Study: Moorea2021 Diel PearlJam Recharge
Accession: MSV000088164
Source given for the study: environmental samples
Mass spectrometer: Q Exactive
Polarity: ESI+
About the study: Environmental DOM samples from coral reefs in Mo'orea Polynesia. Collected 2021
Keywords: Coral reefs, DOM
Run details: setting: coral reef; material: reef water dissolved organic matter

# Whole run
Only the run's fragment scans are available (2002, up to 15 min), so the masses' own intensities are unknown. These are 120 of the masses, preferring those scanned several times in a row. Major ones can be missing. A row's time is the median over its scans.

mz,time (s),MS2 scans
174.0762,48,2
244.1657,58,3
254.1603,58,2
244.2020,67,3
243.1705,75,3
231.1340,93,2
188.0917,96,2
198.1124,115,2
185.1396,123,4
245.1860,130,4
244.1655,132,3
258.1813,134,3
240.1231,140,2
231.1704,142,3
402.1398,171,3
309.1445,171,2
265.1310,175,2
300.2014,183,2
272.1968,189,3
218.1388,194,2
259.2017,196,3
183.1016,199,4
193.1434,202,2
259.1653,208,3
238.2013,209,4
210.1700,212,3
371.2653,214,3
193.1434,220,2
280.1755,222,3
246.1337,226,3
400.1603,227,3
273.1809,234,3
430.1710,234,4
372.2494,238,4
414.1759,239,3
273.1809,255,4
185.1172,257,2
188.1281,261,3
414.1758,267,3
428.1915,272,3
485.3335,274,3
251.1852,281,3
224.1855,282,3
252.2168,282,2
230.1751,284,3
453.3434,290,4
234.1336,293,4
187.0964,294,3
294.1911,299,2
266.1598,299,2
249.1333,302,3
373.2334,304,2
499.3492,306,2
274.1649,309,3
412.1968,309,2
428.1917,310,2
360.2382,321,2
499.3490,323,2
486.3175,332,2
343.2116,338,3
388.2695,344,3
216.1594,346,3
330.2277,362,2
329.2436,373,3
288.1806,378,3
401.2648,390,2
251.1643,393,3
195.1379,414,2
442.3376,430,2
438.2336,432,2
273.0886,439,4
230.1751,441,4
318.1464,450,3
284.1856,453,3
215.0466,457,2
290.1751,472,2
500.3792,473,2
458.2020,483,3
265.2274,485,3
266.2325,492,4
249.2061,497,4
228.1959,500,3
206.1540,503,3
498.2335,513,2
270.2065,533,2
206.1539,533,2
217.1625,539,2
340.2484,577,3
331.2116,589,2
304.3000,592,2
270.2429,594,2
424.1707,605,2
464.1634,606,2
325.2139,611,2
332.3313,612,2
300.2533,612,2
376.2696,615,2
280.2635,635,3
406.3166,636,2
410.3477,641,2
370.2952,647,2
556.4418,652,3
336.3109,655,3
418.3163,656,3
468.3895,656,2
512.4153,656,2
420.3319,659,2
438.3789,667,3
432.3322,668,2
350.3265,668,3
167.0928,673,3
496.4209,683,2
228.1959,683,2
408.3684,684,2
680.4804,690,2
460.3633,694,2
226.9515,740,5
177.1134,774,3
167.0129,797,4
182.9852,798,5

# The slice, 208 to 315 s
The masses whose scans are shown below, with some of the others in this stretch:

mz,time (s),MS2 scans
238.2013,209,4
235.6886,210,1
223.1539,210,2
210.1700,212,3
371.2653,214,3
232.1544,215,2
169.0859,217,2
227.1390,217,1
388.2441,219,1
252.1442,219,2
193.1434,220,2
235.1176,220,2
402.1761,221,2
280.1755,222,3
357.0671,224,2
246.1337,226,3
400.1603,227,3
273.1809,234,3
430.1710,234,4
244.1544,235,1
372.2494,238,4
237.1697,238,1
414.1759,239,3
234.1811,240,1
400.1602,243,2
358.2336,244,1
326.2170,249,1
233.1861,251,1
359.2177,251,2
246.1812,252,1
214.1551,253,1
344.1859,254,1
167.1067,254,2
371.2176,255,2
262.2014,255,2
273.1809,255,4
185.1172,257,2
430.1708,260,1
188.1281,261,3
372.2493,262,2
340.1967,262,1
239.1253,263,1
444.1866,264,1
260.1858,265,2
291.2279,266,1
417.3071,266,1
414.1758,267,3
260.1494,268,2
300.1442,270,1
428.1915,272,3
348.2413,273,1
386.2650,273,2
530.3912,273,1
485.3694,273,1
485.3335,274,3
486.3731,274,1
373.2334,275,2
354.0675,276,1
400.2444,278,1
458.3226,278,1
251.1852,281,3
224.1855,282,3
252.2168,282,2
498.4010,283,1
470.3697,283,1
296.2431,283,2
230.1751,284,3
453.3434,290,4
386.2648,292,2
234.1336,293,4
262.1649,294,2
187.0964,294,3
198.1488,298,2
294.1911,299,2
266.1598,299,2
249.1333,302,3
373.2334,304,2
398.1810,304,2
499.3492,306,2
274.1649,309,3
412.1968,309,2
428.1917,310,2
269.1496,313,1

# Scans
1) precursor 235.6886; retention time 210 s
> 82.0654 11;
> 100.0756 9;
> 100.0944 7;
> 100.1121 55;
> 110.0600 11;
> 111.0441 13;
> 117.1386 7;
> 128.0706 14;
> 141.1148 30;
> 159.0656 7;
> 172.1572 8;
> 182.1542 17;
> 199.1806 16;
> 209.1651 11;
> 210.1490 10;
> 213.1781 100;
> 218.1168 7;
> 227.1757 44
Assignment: Unknown.

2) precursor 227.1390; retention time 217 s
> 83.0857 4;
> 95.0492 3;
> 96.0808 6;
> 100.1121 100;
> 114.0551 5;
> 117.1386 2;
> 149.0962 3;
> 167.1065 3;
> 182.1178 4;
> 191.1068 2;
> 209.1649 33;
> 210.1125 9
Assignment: Likely formula C11H18N2O3 ([M+H]+, ion C11H19N2O3+). Estimated probability 0.83.
Fragment ions: m/z 210.1125 C11H16NO3+ (NH3 lost) | m/z 114.0551 C5H8NO2+ | m/z 100.1121 C6H14N+ | m/z 96.0808 C6H10N+ | m/z 83.0857 C6H11+

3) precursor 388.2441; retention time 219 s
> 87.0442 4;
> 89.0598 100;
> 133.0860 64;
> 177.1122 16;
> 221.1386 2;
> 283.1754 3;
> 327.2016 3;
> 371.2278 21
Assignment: Ion formula C18H34N3O6+; adduct and structure open. This scan alone may not settle the call. Estimated probability 0.93.
Fragment ions: m/z 177.1122 C8H17O4+ | m/z 133.0860 C6H13O3+ | m/z 89.0598 C4H9O2+ | m/z 87.0442 C4H7O2+

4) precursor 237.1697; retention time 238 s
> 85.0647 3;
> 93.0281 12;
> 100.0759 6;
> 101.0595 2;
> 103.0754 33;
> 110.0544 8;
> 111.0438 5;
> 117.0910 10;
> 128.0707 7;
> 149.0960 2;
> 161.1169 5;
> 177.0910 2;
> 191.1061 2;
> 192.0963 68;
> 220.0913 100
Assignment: Likely formula C11H24O5 ([M+H]+, ion C11H25O5+). Much of the strong signal is not assigned to this ion.

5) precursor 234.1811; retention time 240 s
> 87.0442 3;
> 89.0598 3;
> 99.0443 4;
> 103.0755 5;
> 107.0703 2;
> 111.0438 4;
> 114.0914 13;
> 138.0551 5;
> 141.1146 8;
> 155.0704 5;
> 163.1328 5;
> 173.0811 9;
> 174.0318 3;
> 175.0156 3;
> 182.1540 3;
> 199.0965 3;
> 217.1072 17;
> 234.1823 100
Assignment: Low-mass fragments fit 163.1328 C8H19O3+, 114.0914 C6H12NO+, 107.0703 C4H11O3+, 103.0755 C5H11O2+, 89.0598 C4H9O2+, 87.0442 C4H7O2+. Often a marker: 89.0598 (polyethylene glycol unit); isomers are possible.

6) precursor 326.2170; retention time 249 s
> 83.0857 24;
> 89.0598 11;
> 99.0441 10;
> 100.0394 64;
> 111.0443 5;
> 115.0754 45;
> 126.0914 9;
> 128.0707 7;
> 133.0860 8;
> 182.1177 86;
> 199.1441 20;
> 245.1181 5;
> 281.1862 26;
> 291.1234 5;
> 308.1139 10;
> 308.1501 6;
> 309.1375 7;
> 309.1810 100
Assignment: Ion formula C14H32NO7+; adduct and structure open.

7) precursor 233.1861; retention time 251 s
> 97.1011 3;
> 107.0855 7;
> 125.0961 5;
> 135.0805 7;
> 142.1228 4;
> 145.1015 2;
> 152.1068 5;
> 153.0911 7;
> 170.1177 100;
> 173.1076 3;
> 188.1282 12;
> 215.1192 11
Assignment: Likely formula C11H21NO3 ([M+NH4]+, ion C11H25N2O3+). Estimated probability 0.86.
Chance of each structure for C11H21NO3 [M+NH4]+: ethyl 9-amino-9-oxononanoate, CCOC(=O)CCCCCCCC(N)=O, p=0.11 | none of these, p=0.89
Fragment ions: m/z 188.1282 C9H18NO3+ (C2H7N lost) | m/z 170.1177 C9H16NO2+ | m/z 152.1068 C9H14NO+ | m/z 125.0961 C8H13O+ | m/z 107.0855 C8H11+

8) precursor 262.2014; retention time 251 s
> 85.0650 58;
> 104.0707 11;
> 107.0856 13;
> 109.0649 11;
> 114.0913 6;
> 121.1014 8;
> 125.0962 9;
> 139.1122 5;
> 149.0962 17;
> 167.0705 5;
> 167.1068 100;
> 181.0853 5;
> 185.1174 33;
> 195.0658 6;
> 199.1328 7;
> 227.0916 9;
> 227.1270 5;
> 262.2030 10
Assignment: Likely formula C13H24O4 ([M+NH4]+, ion C13H28NO4+). Estimated probability 0.79.
Fragment ions: m/z 262.2030 precursor | m/z 199.1328 C11H19O3+ | m/z 185.1174 C10H17O3+ | m/z 167.1068 C10H15O2+ | m/z 149.0962 C10H13O+ | m/z 139.1122 C9H15O+ | m/z 125.0962 C8H13O+ | m/z 121.1014 C9H13+ | m/z 109.0649 C7H9O+ | m/z 107.0856 C8H11+ | m/z 85.0650 C5H9O+

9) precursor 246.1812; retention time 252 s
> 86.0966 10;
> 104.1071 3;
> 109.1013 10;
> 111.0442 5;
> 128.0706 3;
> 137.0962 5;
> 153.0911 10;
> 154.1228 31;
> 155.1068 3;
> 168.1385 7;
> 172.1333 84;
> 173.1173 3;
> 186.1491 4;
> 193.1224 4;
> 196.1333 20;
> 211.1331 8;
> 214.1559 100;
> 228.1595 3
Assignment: Likely formula C11H23N3O3 ([M+H]+, ion C11H24N3O3+). Estimated probability 0.82.
Fragment ions: m/z 214.1559 C10H20N3O2+ (CH4O lost) | m/z 172.1333 C9H18NO2+ (C2H6N2O lost) | m/z 168.1385 C10H18NO+ (CH6N2O2 lost) | m/z 154.1228 C9H16NO+ (C2H8N2O2 lost) | m/z 153.0911 C9H13O2+ | m/z 137.0962 C9H13O+ | m/z 111.0442 C6H7O2+ | m/z 109.1013 C8H13+ | m/z 86.0966 C5H12N+

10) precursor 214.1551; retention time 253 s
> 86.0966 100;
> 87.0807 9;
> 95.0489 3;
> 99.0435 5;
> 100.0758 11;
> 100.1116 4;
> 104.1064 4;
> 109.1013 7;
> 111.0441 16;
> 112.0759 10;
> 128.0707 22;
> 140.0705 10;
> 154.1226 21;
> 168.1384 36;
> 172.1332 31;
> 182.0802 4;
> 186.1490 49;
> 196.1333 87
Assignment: Ion formula probably C10H20N3O2+. Estimated probability 0.72.
Fragment ions: m/z 172.1332 C9H18NO2+ (CH2N2 lost) | m/z 154.1226 C9H16NO+ (CH4N2O lost) | m/z 140.0705 C7H10NO2+ (C3H10N2 lost) | m/z 128.0707 C6H10NO2+ (C4H10N2 lost) | m/z 112.0759 C6H10NO+ | m/z 111.0441 C6H7O2+ | m/z 109.1013 C8H13+ | m/z 100.1116 C6H14N+ | m/z 100.0758 C5H10NO+ | m/z 99.0435 C5H7O2+ | m/z 87.0807 C5H11O+ | m/z 86.0966 C5H12N+

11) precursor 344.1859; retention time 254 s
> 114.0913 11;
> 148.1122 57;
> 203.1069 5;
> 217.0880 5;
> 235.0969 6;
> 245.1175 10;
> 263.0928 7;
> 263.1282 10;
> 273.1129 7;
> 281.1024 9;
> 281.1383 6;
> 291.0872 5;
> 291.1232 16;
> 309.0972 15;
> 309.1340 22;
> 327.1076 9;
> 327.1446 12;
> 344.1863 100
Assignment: Ion formula probably C20H26NO4+. Estimated probability 0.85.
Fragment ions: m/z 344.1863 precursor | m/z 273.1129 C16H17O4+ (C4H9N lost) | m/z 263.1282 C15H19O4+ (C5H7N lost) | m/z 245.1175 C15H17O3+ (C5H9NO lost) | m/z 235.0969 C13H15O4+ | m/z 203.1069 C13H15O2+ | m/z 148.1122 C10H14N+ | m/z 114.0913 C6H12NO+

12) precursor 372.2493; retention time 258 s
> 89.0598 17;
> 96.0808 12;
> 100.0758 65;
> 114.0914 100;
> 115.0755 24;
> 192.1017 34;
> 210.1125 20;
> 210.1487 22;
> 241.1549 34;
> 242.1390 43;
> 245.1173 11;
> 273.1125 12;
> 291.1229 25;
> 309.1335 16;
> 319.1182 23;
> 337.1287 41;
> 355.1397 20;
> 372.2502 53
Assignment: Likely formula C18H33N3O5 ([M+H]+, ion C18H34N3O5+). This scan alone may not settle the call. Estimated probability 0.78.
Fragment ions: m/z 372.2502 precursor | m/z 242.1390 C12H20NO4+ | m/z 241.1549 C12H21N2O3+ | m/z 210.1487 C12H20NO2+ | m/z 210.1125 C11H16NO3+ | m/z 192.1017 C11H14NO2+ | m/z 115.0755 C6H11O2+ | m/z 114.0914 C6H12NO+ | m/z 100.0758 C5H10NO+ | m/z 96.0808 C6H10N+

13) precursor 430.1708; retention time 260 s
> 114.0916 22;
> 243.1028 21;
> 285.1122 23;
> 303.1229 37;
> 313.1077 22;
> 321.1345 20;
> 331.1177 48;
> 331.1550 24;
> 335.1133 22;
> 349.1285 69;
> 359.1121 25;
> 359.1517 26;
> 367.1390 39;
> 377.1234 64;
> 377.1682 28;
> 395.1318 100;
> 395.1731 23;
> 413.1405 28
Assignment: Ion formula C19H28NO10+; adduct and structure open. Estimated probability 1.00.
Fragment ions: m/z 377.1682 C16H27NO9+• | m/z 377.1234 C19H21O8+ (2 H2O + NH3 lost) | m/z 367.1390 C18H23O8+ (CH5NO2 lost) | m/z 359.1121 C19H19O7+ | m/z 349.1285 C18H21O7+ | m/z 335.1133 C17H19O7+ | m/z 331.1177 C18H19O6+ | m/z 321.1345 C17H21O6+ | m/z 313.1077 C18H17O5+ | m/z 303.1229 C17H19O5+ | m/z 285.1122 C17H17O4+

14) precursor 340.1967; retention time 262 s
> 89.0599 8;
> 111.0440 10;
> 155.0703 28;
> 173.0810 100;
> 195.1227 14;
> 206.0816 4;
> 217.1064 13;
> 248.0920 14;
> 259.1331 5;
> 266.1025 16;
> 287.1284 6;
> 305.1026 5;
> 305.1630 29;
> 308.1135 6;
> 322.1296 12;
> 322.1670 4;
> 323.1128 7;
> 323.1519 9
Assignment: Likely formula C14H26O8 ([M+NH4]+, ion C14H30NO8+). This scan alone may not settle the call. Estimated probability 0.89.
Chance of each structure for C14H26O8 [M+NH4]+: bis[2-(2-hydroxyethoxy)ethyl] hexanedioate, O=C(CCCCC(=O)OCCOCCO)OCCOCCO, p=0.37 | none of these, p=0.63
Fragment ions: m/z 195.1227 C8H19O5+ | m/z 173.0810 C8H13O4+ | m/z 155.0703 C8H11O3+ | m/z 111.0440 C6H7O2+ | m/z 89.0599 C4H9O2+

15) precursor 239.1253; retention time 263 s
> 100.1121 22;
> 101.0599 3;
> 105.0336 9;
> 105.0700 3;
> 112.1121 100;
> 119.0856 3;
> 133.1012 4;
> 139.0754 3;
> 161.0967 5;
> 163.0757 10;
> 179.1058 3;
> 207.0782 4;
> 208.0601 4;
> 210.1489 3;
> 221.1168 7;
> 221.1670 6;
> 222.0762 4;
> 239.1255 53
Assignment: Ion formula probably C11H20NaO4+. This ion alone may not settle the call. Much of the strong signal is not assigned to this ion.

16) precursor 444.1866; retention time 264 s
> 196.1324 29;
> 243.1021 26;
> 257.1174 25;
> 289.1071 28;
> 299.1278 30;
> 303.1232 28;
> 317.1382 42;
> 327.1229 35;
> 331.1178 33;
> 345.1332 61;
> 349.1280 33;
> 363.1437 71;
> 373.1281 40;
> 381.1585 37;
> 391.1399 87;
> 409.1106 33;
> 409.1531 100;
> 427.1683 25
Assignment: Ion formula C20H30NO10+; adduct and structure open. Estimated probability 0.99.
Fragment ions: m/z 391.1399 C20H23O8+ (2 H2O + NH3 lost) | m/z 373.1281 C20H21O7+ | m/z 363.1437 C19H23O7+ | m/z 349.1280 C18H21O7+ | m/z 345.1332 C19H21O6+ | m/z 331.1178 C18H19O6+ | m/z 327.1229 C19H19O5+ | m/z 317.1382 C18H21O5+ | m/z 303.1232 C17H19O5+ | m/z 299.1278 C18H19O4+ | m/z 243.1021 C15H15O3+ | m/z 196.1324 C11H18NO2+

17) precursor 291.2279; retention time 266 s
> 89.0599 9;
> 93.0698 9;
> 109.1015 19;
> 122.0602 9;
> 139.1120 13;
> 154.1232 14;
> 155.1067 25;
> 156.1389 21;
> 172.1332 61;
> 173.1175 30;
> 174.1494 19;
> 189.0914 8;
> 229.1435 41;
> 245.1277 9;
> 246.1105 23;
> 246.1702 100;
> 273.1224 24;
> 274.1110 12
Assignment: Likely formula C14H27NO4 ([M+NH4]+, ion C14H31N2O4+). Estimated probability 0.73.
Fragment ions: m/z 246.1702 C12H24NO4+ (C2H7N lost) | m/z 174.1494 C9H20NO2+ | m/z 173.1175 C9H17O3+ | m/z 172.1332 C9H18NO2+ | m/z 156.1389 C9H18NO+ | m/z 155.1067 C9H15O2+ | m/z 154.1232 C9H16NO+ | m/z 139.1120 C9H15O+ | m/z 122.0602 C7H8NO+ | m/z 109.1015 C8H13+ | m/z 93.0698 C7H9+

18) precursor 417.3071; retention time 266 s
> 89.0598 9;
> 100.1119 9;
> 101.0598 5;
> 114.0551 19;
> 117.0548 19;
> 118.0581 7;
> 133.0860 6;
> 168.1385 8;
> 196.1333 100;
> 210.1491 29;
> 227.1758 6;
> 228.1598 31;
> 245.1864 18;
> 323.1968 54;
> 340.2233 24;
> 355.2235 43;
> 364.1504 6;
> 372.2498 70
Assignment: Losses from the precursor: C2H7N to 372.2498. Low-mass fragments fit 168.1385 C10H18NO+, 133.0860 C6H13O3+, 117.0548 C5H9O3+, 114.0551 C5H8NO2+, 101.0598 C5H9O2+, 100.1119 C6H14N+, 89.0598 C4H9O2+. Tentative formulas, best first: C20H41N4O5+, score 0.18.

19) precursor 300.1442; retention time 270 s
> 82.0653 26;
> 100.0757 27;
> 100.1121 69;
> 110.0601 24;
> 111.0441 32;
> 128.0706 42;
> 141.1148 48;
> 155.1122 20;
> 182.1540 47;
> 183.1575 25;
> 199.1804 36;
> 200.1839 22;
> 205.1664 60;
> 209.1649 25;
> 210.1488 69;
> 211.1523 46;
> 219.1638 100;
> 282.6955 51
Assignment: Ion formula C14H22NO6+; adduct and structure open. This scan alone may not settle the call.

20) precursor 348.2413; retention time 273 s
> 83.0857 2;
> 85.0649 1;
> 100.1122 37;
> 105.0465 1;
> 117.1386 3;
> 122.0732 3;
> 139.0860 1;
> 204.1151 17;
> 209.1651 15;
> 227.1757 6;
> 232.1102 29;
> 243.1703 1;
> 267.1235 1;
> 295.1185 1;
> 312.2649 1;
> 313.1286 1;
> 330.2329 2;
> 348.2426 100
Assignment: Ion formula probably C17H35ClN3O2+. Estimated probability 0.58.
Chance of each structure for C17H34ClN3O2 [M+H]+: NCCCCCCNC(=O)CCCCC(=O)NCCCCCCl (in silico), p=0.17 | none of these, p=0.83
Fragment ions: m/z 348.2426 precursor | m/z 232.1102 C11H19ClNO2+ | m/z 227.1757 C12H23N2O2+ | m/z 204.1151 C10H19ClNO+ | m/z 122.0732 C5H13ClN+ | m/z 117.1386 C6H17N2+ | m/z 100.1122 C6H14N+ | m/z 83.0857 C6H11+

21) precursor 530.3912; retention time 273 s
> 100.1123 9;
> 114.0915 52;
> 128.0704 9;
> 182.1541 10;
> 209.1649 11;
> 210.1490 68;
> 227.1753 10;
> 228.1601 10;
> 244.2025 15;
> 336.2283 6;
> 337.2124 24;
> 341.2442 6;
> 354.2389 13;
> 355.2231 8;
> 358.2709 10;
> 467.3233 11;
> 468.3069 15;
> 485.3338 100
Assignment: Losses from the precursor: C2H7N to 485.3338. Low-mass fragments fit 128.0704 C6H10NO2+, 114.0915 C6H12NO+, 100.1123 C6H14N+.

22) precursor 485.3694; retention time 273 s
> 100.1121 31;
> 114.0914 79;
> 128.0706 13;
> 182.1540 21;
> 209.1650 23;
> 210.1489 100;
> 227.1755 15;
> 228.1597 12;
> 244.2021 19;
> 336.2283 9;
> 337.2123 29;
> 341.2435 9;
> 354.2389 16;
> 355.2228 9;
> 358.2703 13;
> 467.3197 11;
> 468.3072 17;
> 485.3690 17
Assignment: Likely formula C25H48N4O5 ([M+H]+, ion C25H49N4O5+). Estimated probability 0.88. Class: Carboxylic acids and derivatives. This scan alone may not settle the call.
Fragment ions: m/z 485.3690 precursor | m/z 358.2703 C18H36N3O4+ | m/z 355.2228 C18H31N2O5+ | m/z 354.2389 C18H32N3O4+ | m/z 341.2435 C18H33N2O4+ | m/z 244.2021 C12H26N3O2+ | m/z 228.1597 C12H22NO3+ | m/z 227.1755 C12H23N2O2+ | m/z 210.1489 C12H20NO2+ | m/z 209.1650 C12H21N2O+ | m/z 182.1540 C11H20NO+ | m/z 128.0706 C6H10NO2+ | m/z 114.0914 C6H12NO+ | m/z 100.1121 C6H14N+

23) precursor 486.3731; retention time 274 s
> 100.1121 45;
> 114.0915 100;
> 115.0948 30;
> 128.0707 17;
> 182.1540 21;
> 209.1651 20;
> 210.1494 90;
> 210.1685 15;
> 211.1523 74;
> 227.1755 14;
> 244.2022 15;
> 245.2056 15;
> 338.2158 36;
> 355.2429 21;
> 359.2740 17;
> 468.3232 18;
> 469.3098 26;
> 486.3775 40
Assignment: Likely formula C25H48N4O5 ([M+H]+, ion C25H49N4O5+). What was isolated is the M+1 isotope of that ion. Estimated probability 0.74.

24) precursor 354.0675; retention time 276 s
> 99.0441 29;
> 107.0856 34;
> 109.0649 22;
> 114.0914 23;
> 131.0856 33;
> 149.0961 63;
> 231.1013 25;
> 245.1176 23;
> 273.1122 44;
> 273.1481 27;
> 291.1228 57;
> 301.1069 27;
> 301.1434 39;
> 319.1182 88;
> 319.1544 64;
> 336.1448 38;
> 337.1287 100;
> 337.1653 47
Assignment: Low-mass fragments fit 149.0961 C10H13O+, 131.0856 C10H11+, 114.0914 C6H12NO+, 109.0649 C7H9O+, 107.0856 C8H11+, 99.0441 C5H7O2+.

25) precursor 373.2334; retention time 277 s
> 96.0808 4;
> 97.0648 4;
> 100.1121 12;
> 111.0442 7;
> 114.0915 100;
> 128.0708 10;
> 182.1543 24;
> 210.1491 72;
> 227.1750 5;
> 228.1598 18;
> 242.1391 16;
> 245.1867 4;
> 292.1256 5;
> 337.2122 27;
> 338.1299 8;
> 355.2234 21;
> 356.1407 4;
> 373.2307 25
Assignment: [M+H]+ of C18H32N2O6; a weak lead is O=C(O)CCCCC(=O)NCCCCCCNC(=O)CCCCC(=O)O or something close to it. Estimated probability 0.51. Class: Carboxylic acids and derivatives.
Chance of each structure for C18H32N2O6 [M+H]+: O=C(O)CCCCC(=O)NCCCCCCNC(=O)CCCCC(=O)O, p=0.25 | none of these, p=0.75
Fragment ions: m/z 373.2307 precursor | m/z 355.2234 C18H31N2O5+ (H2O lost) | m/z 337.2122 C18H29N2O4+ (2 H2O lost) | m/z 242.1391 C12H20NO4+ | m/z 228.1598 C12H22NO3+ | m/z 227.1750 C12H23N2O2+ | m/z 210.1491 C12H20NO2+ | m/z 182.1543 C11H20NO+ | m/z 128.0708 C6H10NO2+ | m/z 114.0915 C6H12NO+ | m/z 111.0442 C6H7O2+ | m/z 100.1121 C6H14N+ | m/z 97.0648 C6H9O+

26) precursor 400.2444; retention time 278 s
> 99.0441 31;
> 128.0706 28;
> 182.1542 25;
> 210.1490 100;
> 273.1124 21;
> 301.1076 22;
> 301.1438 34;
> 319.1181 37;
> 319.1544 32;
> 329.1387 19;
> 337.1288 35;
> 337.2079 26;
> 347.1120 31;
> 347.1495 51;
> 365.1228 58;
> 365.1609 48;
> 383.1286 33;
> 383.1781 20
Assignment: Ion formula C19H34N3O6+; adduct and structure open. This scan alone may not settle the call. Much of the strong signal is not assigned to this ion.

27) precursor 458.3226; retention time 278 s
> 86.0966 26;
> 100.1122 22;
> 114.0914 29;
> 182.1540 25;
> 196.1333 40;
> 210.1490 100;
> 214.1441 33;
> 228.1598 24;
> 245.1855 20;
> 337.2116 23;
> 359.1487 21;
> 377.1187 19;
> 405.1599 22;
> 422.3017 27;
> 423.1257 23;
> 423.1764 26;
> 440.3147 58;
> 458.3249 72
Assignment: Losses from the precursor: 2 H2O to 422.3017. Low-mass fragments fit 114.0914 C6H12NO+, 100.1122 C6H14N+, 86.0966 C5H12N+. Often a marker: 86.0966 (leucine or isoleucine immonium); isomers are possible.

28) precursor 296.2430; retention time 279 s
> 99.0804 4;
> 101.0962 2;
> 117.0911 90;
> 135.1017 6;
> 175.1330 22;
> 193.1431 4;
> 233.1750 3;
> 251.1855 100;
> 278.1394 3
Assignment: Tentatively CCOCC(C)OCC(C)OCC(C)OCC(C)O (C14H30O5, [M+NH4]+). Estimated probability 0.62. Class: Organooxygen compounds.
Chance of each structure for C14H30O5 [M+NH4]+: CCOCC(C)OCC(C)OCC(C)OCC(C)O, p=0.62 | 2-[2-[2-(2-ethoxypropoxy)propoxy]propoxy]propan-1-ol, CCOC(C)COC(C)COC(C)COC(C)CO, p=0.06 | none of these, p=0.32
Fragment ions: m/z 251.1855 C12H27O5+ (C2H7N lost) | m/z 193.1431 C9H21O4+ | m/z 135.1017 C6H15O3+ | m/z 117.0911 C6H13O2+ | m/z 99.0804 C6H11O+

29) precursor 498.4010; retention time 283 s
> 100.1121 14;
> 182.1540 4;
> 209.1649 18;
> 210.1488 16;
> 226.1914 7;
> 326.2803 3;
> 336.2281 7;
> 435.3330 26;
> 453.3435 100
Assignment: Losses from the precursor: C2H7N to 453.3435. Low-mass fragments fit 100.1121 C6H14N+.

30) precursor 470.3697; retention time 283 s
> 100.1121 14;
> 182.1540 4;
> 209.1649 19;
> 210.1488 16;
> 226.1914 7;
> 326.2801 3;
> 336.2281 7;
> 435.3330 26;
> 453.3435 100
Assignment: Tentatively O=C1CCCCC(=O)NCCCCCCNC(=O)CCCCC(=O)NCCCCCCN1 (C24H44N4O4, [M+NH4]+). Estimated probability 0.68. Class: Lactams.
Chance of each structure for C24H44N4O4 [M+NH4]+: O=C1CCCCC(=O)NCCCCCCNC(=O)CCCCC(=O)NCCCCCCN1, p=0.68 | none of these, p=0.32
Fragment ions: m/z 453.3435 C24H45N4O4+ (NH3 lost) | m/z 435.3330 C24H43N4O3+ (H2O + NH3 lost) | m/z 226.1914 C12H24N3O+ | m/z 210.1488 C12H20NO2+ | m/z 209.1649 C12H21N2O+ | m/z 182.1540 C11H20NO+ | m/z 100.1121 C6H14N+

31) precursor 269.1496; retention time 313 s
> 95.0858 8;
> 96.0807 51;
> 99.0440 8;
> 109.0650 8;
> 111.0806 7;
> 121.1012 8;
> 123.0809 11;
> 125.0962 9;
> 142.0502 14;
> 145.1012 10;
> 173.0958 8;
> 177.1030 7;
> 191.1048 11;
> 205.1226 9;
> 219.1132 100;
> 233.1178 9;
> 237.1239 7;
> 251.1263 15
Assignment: Likely formula C13H20N2O4 ([M+H]+, ion C13H21N2O4+). Estimated probability 0.83.
Fragment ions: m/z 237.1239 C12H17N2O3+ (CH4O lost) | m/z 219.1132 C12H15N2O2+ | m/z 177.1030 C10H13N2O+ (C3H8O3 lost) | m/z 173.0958 C12H13O+ | m/z 145.1012 C11H13+ | m/z 142.0502 C6H8NO3+ | m/z 125.0962 C8H13O+ | m/z 123.0809 C8H11O+ | m/z 121.1012 C9H13+ | m/z 111.0806 C7H11O+ | m/z 109.0650 C7H9O+ | m/z 99.0440 C5H7O2+ | m/z 96.0807 C6H10N+ | m/z 95.0858 C7H11+

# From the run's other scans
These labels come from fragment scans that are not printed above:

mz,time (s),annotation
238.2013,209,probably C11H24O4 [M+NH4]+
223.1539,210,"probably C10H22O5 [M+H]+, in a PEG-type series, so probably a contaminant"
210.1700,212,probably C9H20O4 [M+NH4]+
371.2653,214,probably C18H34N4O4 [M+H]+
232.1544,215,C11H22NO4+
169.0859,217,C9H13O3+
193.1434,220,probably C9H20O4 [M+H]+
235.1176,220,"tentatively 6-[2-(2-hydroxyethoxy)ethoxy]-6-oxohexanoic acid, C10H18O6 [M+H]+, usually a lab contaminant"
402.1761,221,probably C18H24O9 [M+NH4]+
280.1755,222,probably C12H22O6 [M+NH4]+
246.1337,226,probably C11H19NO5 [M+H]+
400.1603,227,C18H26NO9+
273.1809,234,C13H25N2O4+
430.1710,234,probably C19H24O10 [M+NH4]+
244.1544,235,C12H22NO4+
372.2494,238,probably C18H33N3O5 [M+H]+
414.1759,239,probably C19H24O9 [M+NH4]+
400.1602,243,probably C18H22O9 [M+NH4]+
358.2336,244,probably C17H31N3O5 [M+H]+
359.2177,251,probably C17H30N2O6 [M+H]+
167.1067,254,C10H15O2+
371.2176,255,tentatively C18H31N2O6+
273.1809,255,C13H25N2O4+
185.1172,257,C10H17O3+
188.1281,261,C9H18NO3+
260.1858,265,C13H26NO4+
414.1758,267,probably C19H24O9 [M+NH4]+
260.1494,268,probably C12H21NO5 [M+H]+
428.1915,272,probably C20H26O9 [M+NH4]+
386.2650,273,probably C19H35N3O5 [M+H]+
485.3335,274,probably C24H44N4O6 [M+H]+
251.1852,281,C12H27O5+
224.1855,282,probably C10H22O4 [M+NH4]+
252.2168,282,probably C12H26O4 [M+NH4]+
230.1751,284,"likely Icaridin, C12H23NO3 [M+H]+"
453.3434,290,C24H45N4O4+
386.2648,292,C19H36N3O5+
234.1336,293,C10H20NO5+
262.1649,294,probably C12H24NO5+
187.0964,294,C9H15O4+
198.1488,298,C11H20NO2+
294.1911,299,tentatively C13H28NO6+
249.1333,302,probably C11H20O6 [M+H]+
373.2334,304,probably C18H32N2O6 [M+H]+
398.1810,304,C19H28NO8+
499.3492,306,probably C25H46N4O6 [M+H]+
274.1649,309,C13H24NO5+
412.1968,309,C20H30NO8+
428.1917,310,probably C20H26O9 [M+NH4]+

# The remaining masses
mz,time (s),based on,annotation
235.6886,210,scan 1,unknown
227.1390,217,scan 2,probably C11H18N2O3 [M+H]+
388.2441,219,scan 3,probably C18H34N3O6+
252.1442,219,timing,"probably [M+NH4]+ of the molecule that gives 235.1176 (C10H18O6), usually a lab contaminant"
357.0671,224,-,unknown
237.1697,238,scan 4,probably C11H24O5 [M+H]+ (the spectrum may be mixed)
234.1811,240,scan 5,unknown
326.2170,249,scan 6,probably C14H32NO7+
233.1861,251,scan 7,probably C11H21NO3 [M+NH4]+
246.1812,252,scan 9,probably C11H23N3O3 [M+H]+
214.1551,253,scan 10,tentatively C10H20N3O2+
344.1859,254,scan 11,tentatively C20H26NO4+
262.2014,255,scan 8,probably C13H24O4 [M+NH4]+
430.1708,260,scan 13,C19H28NO10+
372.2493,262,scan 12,probably C18H33N3O5 [M+H]+
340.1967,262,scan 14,probably C14H26O8 [M+NH4]+
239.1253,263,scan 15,tentatively C11H20NaO4+ (the spectrum may be mixed)
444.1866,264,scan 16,C20H30NO10+
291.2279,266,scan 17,probably C14H27NO4 [M+NH4]+
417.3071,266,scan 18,unknown
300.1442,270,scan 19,probably C14H22NO6+
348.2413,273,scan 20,tentatively C17H35ClN3O2+
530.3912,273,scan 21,unknown
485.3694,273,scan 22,probably C25H48N4O5 [M+H]+
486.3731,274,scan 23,perhaps an isotope peak of C25H49N4O5+
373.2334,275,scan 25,"tentatively O=C(O)CCCCC(=O)NCCCCCCNC(=O)CCCCC(=O)O or an isomer, C18H32N2O6 [M+H]+, usually a lab contaminant"
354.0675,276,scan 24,unknown
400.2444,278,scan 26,probably C19H34N3O6+ (the spectrum may be mixed)
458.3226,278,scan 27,unknown
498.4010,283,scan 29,unknown
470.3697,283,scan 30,"tentatively O=C1CCCCC(=O)NCCCCCCNC(=O)CCCCC(=O)NCCCCCCN1, C24H44N4O4 [M+NH4]+, usually a lab contaminant"
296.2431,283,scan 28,"tentatively CCOCC(C)OCC(C)OCC(C)OCC(C)O, C14H30O5 [M+NH4]+, usually a lab contaminant"
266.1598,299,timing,probably [M+NH4]+ of the molecule that gives 249.1333 (C11H20O6)
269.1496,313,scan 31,probably C13H20N2O4 [M+H]+

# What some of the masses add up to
- At 220 s, 2 masses probably come from one molecule, tentatively 6-[2-(2-hydroxyethoxy)ethoxy]-6-oxohexanoic acid (C10H18O6), usually a lab contaminant: 235.1176 [M+H]+ and 252.1442 [M+NH4]+.
- At 302 s, 2 masses probably come from one molecule, C11H20O6: 249.1333 [M+H]+ and 266.1598 [M+NH4]+.